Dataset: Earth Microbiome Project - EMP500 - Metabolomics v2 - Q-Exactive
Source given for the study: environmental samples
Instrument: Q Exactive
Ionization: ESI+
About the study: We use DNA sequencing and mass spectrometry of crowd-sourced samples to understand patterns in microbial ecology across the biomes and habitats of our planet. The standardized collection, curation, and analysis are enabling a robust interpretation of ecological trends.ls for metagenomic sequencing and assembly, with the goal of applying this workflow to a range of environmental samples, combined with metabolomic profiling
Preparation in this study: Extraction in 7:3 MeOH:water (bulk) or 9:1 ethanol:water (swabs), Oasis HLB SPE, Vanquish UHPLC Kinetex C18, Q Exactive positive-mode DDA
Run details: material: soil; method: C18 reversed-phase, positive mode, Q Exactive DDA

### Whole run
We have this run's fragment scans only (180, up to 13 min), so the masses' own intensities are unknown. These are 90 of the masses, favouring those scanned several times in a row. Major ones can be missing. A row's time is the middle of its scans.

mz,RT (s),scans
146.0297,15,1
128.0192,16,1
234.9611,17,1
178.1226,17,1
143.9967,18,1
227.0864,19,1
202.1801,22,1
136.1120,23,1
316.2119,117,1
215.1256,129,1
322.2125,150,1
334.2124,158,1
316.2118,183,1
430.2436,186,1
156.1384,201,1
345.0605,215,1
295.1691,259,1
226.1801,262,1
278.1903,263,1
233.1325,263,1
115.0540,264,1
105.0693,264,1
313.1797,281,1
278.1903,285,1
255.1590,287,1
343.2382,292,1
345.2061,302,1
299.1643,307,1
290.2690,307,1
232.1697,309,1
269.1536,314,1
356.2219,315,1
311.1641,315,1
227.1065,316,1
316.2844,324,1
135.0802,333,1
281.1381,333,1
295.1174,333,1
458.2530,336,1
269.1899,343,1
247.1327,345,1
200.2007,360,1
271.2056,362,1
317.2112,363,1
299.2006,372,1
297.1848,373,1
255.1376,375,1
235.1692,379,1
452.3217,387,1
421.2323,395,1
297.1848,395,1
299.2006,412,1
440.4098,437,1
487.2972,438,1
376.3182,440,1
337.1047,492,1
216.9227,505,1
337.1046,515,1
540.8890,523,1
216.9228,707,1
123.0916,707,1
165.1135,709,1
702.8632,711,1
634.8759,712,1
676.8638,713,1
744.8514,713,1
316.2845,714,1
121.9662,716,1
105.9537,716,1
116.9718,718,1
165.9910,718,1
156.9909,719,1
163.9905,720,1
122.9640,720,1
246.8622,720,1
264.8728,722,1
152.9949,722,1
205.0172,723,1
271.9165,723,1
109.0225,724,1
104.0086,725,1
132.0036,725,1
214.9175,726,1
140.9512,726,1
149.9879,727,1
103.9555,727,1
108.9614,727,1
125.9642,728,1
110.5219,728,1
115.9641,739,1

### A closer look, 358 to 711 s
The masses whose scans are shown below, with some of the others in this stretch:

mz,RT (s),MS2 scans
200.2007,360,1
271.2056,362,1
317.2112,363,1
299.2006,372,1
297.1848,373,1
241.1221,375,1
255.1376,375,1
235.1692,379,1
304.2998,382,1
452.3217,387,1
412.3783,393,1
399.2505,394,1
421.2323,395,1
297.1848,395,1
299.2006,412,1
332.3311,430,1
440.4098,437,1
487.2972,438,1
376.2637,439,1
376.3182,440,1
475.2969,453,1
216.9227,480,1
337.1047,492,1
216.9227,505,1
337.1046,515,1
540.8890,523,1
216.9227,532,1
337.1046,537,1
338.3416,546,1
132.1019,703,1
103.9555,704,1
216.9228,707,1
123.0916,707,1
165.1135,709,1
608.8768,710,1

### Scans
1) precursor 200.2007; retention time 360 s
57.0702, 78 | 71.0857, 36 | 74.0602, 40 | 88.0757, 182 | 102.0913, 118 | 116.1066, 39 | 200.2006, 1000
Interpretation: Likely formula C12H25NO ([M+H]+, ion C12H26NO+). (p = 0.98).
Annotated peaks: 57.0702 C4H9+ | 71.0857 C5H11+ | 74.0602 C3H8NO+ | 88.0757 C4H10NO+ | 102.0913 C5H12NO+ (C7H14 lost) | 116.1066 C6H14NO+ (C6H12 lost) | 200.2006 C12H26NO+ precursor
Chance of each structure for C12H25NO [M+H]+: Dodecanamide, CCCCCCCCCCCC(N)=O, p=38% | N,N-Dimethyldecanamide, CCCCCCCCCC(=O)N(C)C, p=6% | other, p=56%

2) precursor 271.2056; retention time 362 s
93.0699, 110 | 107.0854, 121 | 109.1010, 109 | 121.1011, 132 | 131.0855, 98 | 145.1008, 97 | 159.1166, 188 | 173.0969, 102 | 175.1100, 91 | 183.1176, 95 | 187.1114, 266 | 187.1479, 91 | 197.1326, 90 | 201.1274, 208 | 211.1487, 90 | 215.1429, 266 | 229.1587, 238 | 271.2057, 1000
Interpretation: Composition C19H27O+; not identified further. (p = 1.00).
Annotated peaks: 93.0699 C7H9+ | 107.0854 C8H11+ | 109.1010 C8H13+ | 121.1011 C9H13+ | 131.0855 C10H11+ | 145.1008 C11H13+ | 159.1166 C12H15+ | 173.0969 C12H13O+ (C7H14 lost) | 183.1176 C14H15+ (C5H12O lost) | 187.1114 C13H15O+ (C6H12 lost) | 187.1479 C14H19+ (C5H8O lost) | 197.1326 C15H17+ (C4H10O lost) | 201.1274 C14H17O+ (C5H10 lost) | 211.1487 C16H19+ (C3H8O lost) | 215.1429 C15H19O+ (C4H8 lost) | 229.1587 C16H21O+ (C3H6 lost) | 271.2057 C19H27O+ precursor

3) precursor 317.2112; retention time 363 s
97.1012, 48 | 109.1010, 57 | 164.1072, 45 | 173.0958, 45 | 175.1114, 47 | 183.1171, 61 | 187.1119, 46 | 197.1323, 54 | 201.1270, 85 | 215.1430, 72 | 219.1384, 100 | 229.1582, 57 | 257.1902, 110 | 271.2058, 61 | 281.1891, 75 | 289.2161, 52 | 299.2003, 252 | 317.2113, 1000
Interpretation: Composition C20H29O3+; not identified further. (p = 0.99).
Annotated peaks: 97.1012 C7H13+ | 109.1010 C8H13+ | 173.0958 C12H13O+ | 175.1114 C12H15O+ | 183.1171 C14H15+ | 187.1119 C13H15O+ | 197.1323 C15H17+ | 201.1270 C14H17O+ | 215.1430 C15H19O+ | 219.1384 C14H19O2+ (C6H10O lost) | 229.1582 C16H21O+ (C4H8O2 lost) | 257.1902 C18H25O+ (C2H4O2 lost) | 271.2058 C19H27O+ (CH2O2 lost) | 281.1891 C20H25O+ (2 H2O lost) | 289.2161 C19H29O2+ (CO lost) | 299.2003 C20H27O2+ (H2O lost) | 317.2113 C20H29O3+ precursor

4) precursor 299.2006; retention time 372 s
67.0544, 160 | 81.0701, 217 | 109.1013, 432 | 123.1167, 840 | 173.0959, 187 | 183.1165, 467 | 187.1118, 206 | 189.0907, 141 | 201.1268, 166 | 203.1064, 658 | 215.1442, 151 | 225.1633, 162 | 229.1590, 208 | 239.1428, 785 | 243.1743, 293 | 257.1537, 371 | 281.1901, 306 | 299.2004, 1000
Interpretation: Composition C20H27O2+; not identified further. (p = 0.99).
Annotated peaks: 67.0544 C5H7+ | 81.0701 C6H9+ | 109.1013 C8H13+ | 123.1167 C9H15+ | 173.0959 C12H13O+ | 183.1165 C14H15+ | 187.1118 C13H15O+ | 189.0907 C12H13O2+ | 201.1268 C14H17O+ (C6H10O lost) | 203.1064 C13H15O2+ (C7H12 lost) | 225.1633 C17H21+ (C3H6O2 lost) | 229.1590 C16H21O+ (C4H6O lost) | 239.1428 C17H19O+ (C3H8O lost) | 243.1743 C17H23O+ (C3H4O lost) | 257.1537 C17H21O2+ (C3H6 lost) | 281.1901 C20H25O+ (H2O lost) | 299.2004 C20H27O2+ precursor

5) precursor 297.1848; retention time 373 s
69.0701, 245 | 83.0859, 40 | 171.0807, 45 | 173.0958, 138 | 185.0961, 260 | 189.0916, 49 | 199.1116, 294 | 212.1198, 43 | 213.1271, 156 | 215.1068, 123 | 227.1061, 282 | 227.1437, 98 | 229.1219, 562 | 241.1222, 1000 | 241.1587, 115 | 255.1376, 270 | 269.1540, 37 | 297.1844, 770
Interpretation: Composition C20H25O2+; not identified further. (p = 1.00).
Annotated peaks: 69.0701 C5H9+ | 171.0807 C12H11O+ | 173.0958 C12H13O+ | 185.0961 C13H13O+ | 189.0916 C12H13O2+ | 199.1116 C14H15O+ (C6H10O lost) | 213.1271 C15H17O+ (C5H8O lost) | 215.1068 C14H15O2+ (C6H10 lost) | 227.1061 C15H15O2+ (C5H10 lost) | 227.1437 C16H19O+ (C4H6O lost) | 229.1219 C15H17O2+ (C5H8 lost) | 241.1222 C16H17O2+ (C4H8 lost) | 241.1587 C17H21O+ (C3H4O lost) | 255.1376 C17H19O2+ (C3H6 lost) | 297.1844 C20H25O2+ precursor

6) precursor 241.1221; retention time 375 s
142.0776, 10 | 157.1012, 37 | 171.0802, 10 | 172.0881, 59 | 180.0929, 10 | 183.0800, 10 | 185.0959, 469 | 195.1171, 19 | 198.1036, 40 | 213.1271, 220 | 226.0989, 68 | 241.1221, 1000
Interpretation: Composition C16H17O2+; not identified further. (p = 0.99).
Annotated peaks: 157.1012 C12H13+ (C4H4O2 lost) | 172.0881 C12H12O+• | 185.0959 C13H13O+ (C3H4O lost) | 213.1271 C15H17O+ (CO lost) | 226.0989 C15H14O2+• | 241.1221 C16H17O2+ precursor

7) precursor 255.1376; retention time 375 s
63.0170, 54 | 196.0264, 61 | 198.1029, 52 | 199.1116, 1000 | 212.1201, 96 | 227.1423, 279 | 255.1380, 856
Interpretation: Composition C17H19O2+; not identified further. (p = 0.95).
Annotated peaks: 199.1116 C14H15O+ (C3H4O lost) | 227.1423 C16H19O+ (CO lost) | 255.1380 C17H19O2+ precursor

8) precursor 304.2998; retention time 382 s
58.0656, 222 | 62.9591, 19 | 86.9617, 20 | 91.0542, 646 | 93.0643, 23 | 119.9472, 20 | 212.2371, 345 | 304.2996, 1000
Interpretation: Composition C21H38N+; not identified further. (p = 1.00). Class: Benzene and substituted derivatives.
Annotated peaks: 58.0656 C3H8N+ | 91.0542 C7H7+ | 212.2371 C14H30N+ (C7H8 lost) | 304.2996 C21H38N+ precursor

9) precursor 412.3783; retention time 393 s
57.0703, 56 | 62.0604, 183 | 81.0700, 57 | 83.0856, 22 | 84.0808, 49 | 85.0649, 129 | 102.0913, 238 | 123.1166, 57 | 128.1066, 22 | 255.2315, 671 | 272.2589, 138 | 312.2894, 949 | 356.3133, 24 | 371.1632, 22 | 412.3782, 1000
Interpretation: Likely formula C25H49NO3 ([M+H]+, ion C25H50NO3+). (p = 0.90).
Annotated peaks: 57.0703 C4H9+ | 62.0604 C2H8NO+ | 81.0700 C6H9+ | 84.0808 C5H10N+ | 85.0649 C5H9O+ | 102.0913 C5H12NO+ | 123.1166 C9H15+ | 255.2315 C16H31O2+ | 272.2589 C16H34NO2+ | 312.2894 C19H38NO2+ | 412.3782 C25H50NO3+ precursor
Chance of each structure for C25H49NO3 [M+H]+: CCCCCCCCCCCCCC(=O)OCCN1C(C)(C)CC(O)CC1(C)C (in silico), p=18% | other, p=82%

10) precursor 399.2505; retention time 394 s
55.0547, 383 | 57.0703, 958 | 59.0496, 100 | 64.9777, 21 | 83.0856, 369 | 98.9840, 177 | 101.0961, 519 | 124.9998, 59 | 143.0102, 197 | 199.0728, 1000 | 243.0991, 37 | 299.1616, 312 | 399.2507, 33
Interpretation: Best structure, with high confidence: Tri(butoxyethyl)phosphate, CCCCOCCOP(=O)(OCCOCCCC)OCCOCCCC (C18H39O7P, [M+H]+). (p = 0.97). Class: Organic phosphoric acids and derivatives.
Annotated peaks: 55.0547 C4H7+ | 57.0703 C4H9+ (*CCCC) | 59.0496 C3H7O+ | 83.0856 C6H11+ | 98.9840 H4O4P+ | 101.0961 C6H13O+ (*CCOCCCC) | 124.9998 C2H6O4P+ | 143.0102 C2H8O5P+ | 199.0728 C6H16O5P+ | 299.1616 C12H28O6P+ (*OP(=O)(OCCOCCCC)OCCOCCCC) | 399.2507 C18H40O7P+ precursor
Chance of each structure for C18H39O7P [M+H]+: Tri(butoxyethyl)phosphate, CCCCOCCOP(=O)(OCCOCCCC)OCCOCCCC, p=97% | other, p=3%

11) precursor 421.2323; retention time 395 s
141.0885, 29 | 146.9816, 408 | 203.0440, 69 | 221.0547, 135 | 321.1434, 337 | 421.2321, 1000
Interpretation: Elutes with scan 10, and the two masses fit one molecule, C18H39O7P, as [M+H]+ there and [M+Na]+ here. That would make the ion C18H39NaO7P+.
Annotated peaks: 141.0885 C6H14NaO2+ | 146.9816 C2H5NaO4P+ | 203.0440 C6H13NaO4P+ | 221.0547 C6H15NaO5P+ | 321.1434 C12H27NaO6P+ | 421.2321 C18H39NaO7P+ precursor
Chance of each structure for C18H39O7P [M+Na]+: Tri(butoxyethyl)phosphate, CCCCOCCOP(=O)(OCCOCCCC)OCCOCCCC, p=17% | other, p=83%

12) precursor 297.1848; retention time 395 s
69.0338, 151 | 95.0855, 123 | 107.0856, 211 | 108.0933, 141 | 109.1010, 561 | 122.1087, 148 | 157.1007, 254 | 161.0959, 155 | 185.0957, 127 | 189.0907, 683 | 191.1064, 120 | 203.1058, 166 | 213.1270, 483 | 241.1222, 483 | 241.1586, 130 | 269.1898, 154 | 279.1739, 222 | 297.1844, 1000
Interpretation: Composition C20H25O2+; not identified further. (p = 1.00).
Annotated peaks: 69.0338 C4H5O+ | 95.0855 C7H11+ | 107.0856 C8H11+ | 109.1010 C8H13+ | 157.1007 C12H13+ | 161.0959 C11H13O+ | 185.0957 C13H13O+ | 189.0907 C12H13O2+ | 191.1064 C12H15O2+ | 203.1058 C13H15O2+ (C7H10 lost) | 213.1270 C15H17O+ (C5H8O lost) | 241.1222 C16H17O2+ (C4H8 lost) | 241.1586 C17H21O+ (C3H4O lost) | 269.1898 C19H25O+ (CO lost) | 279.1739 C20H23O+ (H2O lost) | 297.1844 C20H25O2+ precursor

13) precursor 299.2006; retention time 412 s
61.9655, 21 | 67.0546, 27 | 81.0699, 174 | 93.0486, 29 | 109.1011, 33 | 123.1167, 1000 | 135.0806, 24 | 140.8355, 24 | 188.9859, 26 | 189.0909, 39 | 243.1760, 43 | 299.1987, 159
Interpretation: Composition C20H27O2+; not identified further. (p = 0.99).
Annotated peaks: 81.0699 C6H9+ | 123.1167 C9H15+ | 299.1987 C20H27O2+ precursor

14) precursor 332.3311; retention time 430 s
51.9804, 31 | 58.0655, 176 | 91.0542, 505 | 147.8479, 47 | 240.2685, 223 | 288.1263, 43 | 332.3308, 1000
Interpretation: Benzyl-dimethyl-tetradecylammonium, CCCCCCCCCCCCCC[N+](C)(C)Cc1ccccc1 or a close isomer (C23H42N, [M]+). (p = 0.95).
Annotated peaks: 58.0655 C3H8N+ | 91.0542 C7H7+ | 240.2685 C16H34N+ (C7H8 lost) | 332.3308 C23H42N+ precursor

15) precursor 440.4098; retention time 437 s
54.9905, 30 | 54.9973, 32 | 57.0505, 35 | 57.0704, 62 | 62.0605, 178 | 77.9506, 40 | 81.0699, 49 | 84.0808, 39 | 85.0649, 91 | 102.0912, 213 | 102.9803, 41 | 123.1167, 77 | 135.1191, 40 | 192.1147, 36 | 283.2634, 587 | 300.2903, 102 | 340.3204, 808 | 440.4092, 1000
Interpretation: Likely formula C27H53NO3 ([M+H]+, ion C27H54NO3+). (p = 0.98). Class: Fatty Acyls.
Annotated peaks: 57.0704 C4H9+ | 62.0605 C2H8NO+ | 81.0699 C6H9+ | 84.0808 C5H10N+ | 85.0649 C5H9O+ | 102.0912 C5H12NO+ | 123.1167 C9H15+ | 283.2634 C18H35O2+ | 300.2903 C18H38NO2+ | 340.3204 C21H42NO2+ | 440.4092 C27H54NO3+ precursor
Chance of each structure for C27H53NO3 [M+H]+: CCCCCCCCCCCCCCCC(=O)OCCN1C(C)(C)CC(O)CC1(C)C (in silico), p=20% | other, p=80%

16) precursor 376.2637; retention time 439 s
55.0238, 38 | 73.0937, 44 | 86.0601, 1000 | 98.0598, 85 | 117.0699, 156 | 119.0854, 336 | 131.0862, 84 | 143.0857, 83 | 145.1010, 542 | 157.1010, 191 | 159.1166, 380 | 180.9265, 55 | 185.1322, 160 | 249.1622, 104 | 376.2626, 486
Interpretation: Ion formula probably C26H34NO+. (p = 0.58).
Annotated peaks: 86.0601 C4H8NO+ | 98.0598 C5H8NO+ | 117.0699 C9H9+ | 119.0854 C9H11+ | 131.0862 C10H11+ | 143.0857 C11H11+ | 145.1010 C11H13+ | 157.1010 C12H13+ | 159.1166 C12H15+ | 185.1322 C14H17+ | 376.2626 C26H34NO+ precursor

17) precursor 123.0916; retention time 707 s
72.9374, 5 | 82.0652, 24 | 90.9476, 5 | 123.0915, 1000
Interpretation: Composition C7H11N2+; not identified further. (p = 1.00).
Annotated peaks: 82.0652 C5H8N+ (C2H3N lost) | 123.0915 C7H11N2+ precursor

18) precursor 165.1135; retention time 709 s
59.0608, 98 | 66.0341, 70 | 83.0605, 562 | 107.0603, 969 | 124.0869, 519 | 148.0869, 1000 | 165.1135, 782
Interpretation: Composition C8H13N4+; not identified further. (p = 1.00).
Annotated peaks: 59.0608 C2H7N2+ | 66.0341 C4H4N+ (C4H9N3 lost) | 83.0605 C4H7N2+ (C4H6N2 lost) | 107.0603 C6H7N2+ (C2H6N2 lost) | 124.0869 C6H10N3+ (C2H3N lost) | 148.0869 C8H10N3+ (NH3 lost) | 165.1135 C8H13N4+ precursor

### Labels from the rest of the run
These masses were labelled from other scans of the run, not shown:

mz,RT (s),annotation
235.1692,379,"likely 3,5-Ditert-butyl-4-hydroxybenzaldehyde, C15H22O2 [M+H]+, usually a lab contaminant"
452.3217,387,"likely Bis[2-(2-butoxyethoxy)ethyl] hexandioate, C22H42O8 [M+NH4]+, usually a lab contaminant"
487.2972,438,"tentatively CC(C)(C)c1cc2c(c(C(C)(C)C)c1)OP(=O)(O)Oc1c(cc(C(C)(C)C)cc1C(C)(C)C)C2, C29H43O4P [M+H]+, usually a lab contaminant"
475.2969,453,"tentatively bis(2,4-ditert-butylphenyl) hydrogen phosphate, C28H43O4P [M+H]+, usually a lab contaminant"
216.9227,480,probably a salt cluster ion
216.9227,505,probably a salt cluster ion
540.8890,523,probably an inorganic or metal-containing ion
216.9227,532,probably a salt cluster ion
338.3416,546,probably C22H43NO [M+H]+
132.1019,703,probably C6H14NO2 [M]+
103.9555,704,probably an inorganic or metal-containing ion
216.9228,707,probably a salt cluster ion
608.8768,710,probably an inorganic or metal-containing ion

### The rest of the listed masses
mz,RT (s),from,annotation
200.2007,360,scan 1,probably C12H25NO [M+H]+
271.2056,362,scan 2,C19H27O+
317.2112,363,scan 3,C20H29O3+
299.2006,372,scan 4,C20H27O2+
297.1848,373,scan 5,C20H25O2+
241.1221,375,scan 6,C16H17O2+
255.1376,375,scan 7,C17H19O2+
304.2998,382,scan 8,C21H38N+
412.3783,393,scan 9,probably C25H49NO3 [M+H]+
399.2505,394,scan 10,"Tri(butoxyethyl)phosphate, C18H39O7P [M+H]+, usually a lab contaminant"
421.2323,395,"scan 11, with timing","probably [M+Na]+ of the molecule that gives 399.2505 (Tri(butoxyethyl)phosphate), usually a lab contaminant"
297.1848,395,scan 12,C20H25O2+
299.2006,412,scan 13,C20H27O2+
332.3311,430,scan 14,"Benzyl-dimethyl-tetradecylammonium or an isomer, C23H42N [M]+, usually a lab contaminant"
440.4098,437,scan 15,probably C27H53NO3 [M+H]+
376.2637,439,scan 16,tentatively C26H34NO+
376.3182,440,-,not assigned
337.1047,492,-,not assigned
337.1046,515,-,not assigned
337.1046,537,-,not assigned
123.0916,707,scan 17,C7H11N2+
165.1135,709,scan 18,C8H13N4+

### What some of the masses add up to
- At 394 s, 2 masses probably come from one molecule, Tri(butoxyethyl)phosphate (C18H39O7P), usually a lab contaminant: 399.2505 [M+H]+ and 421.2323 [M+Na]+.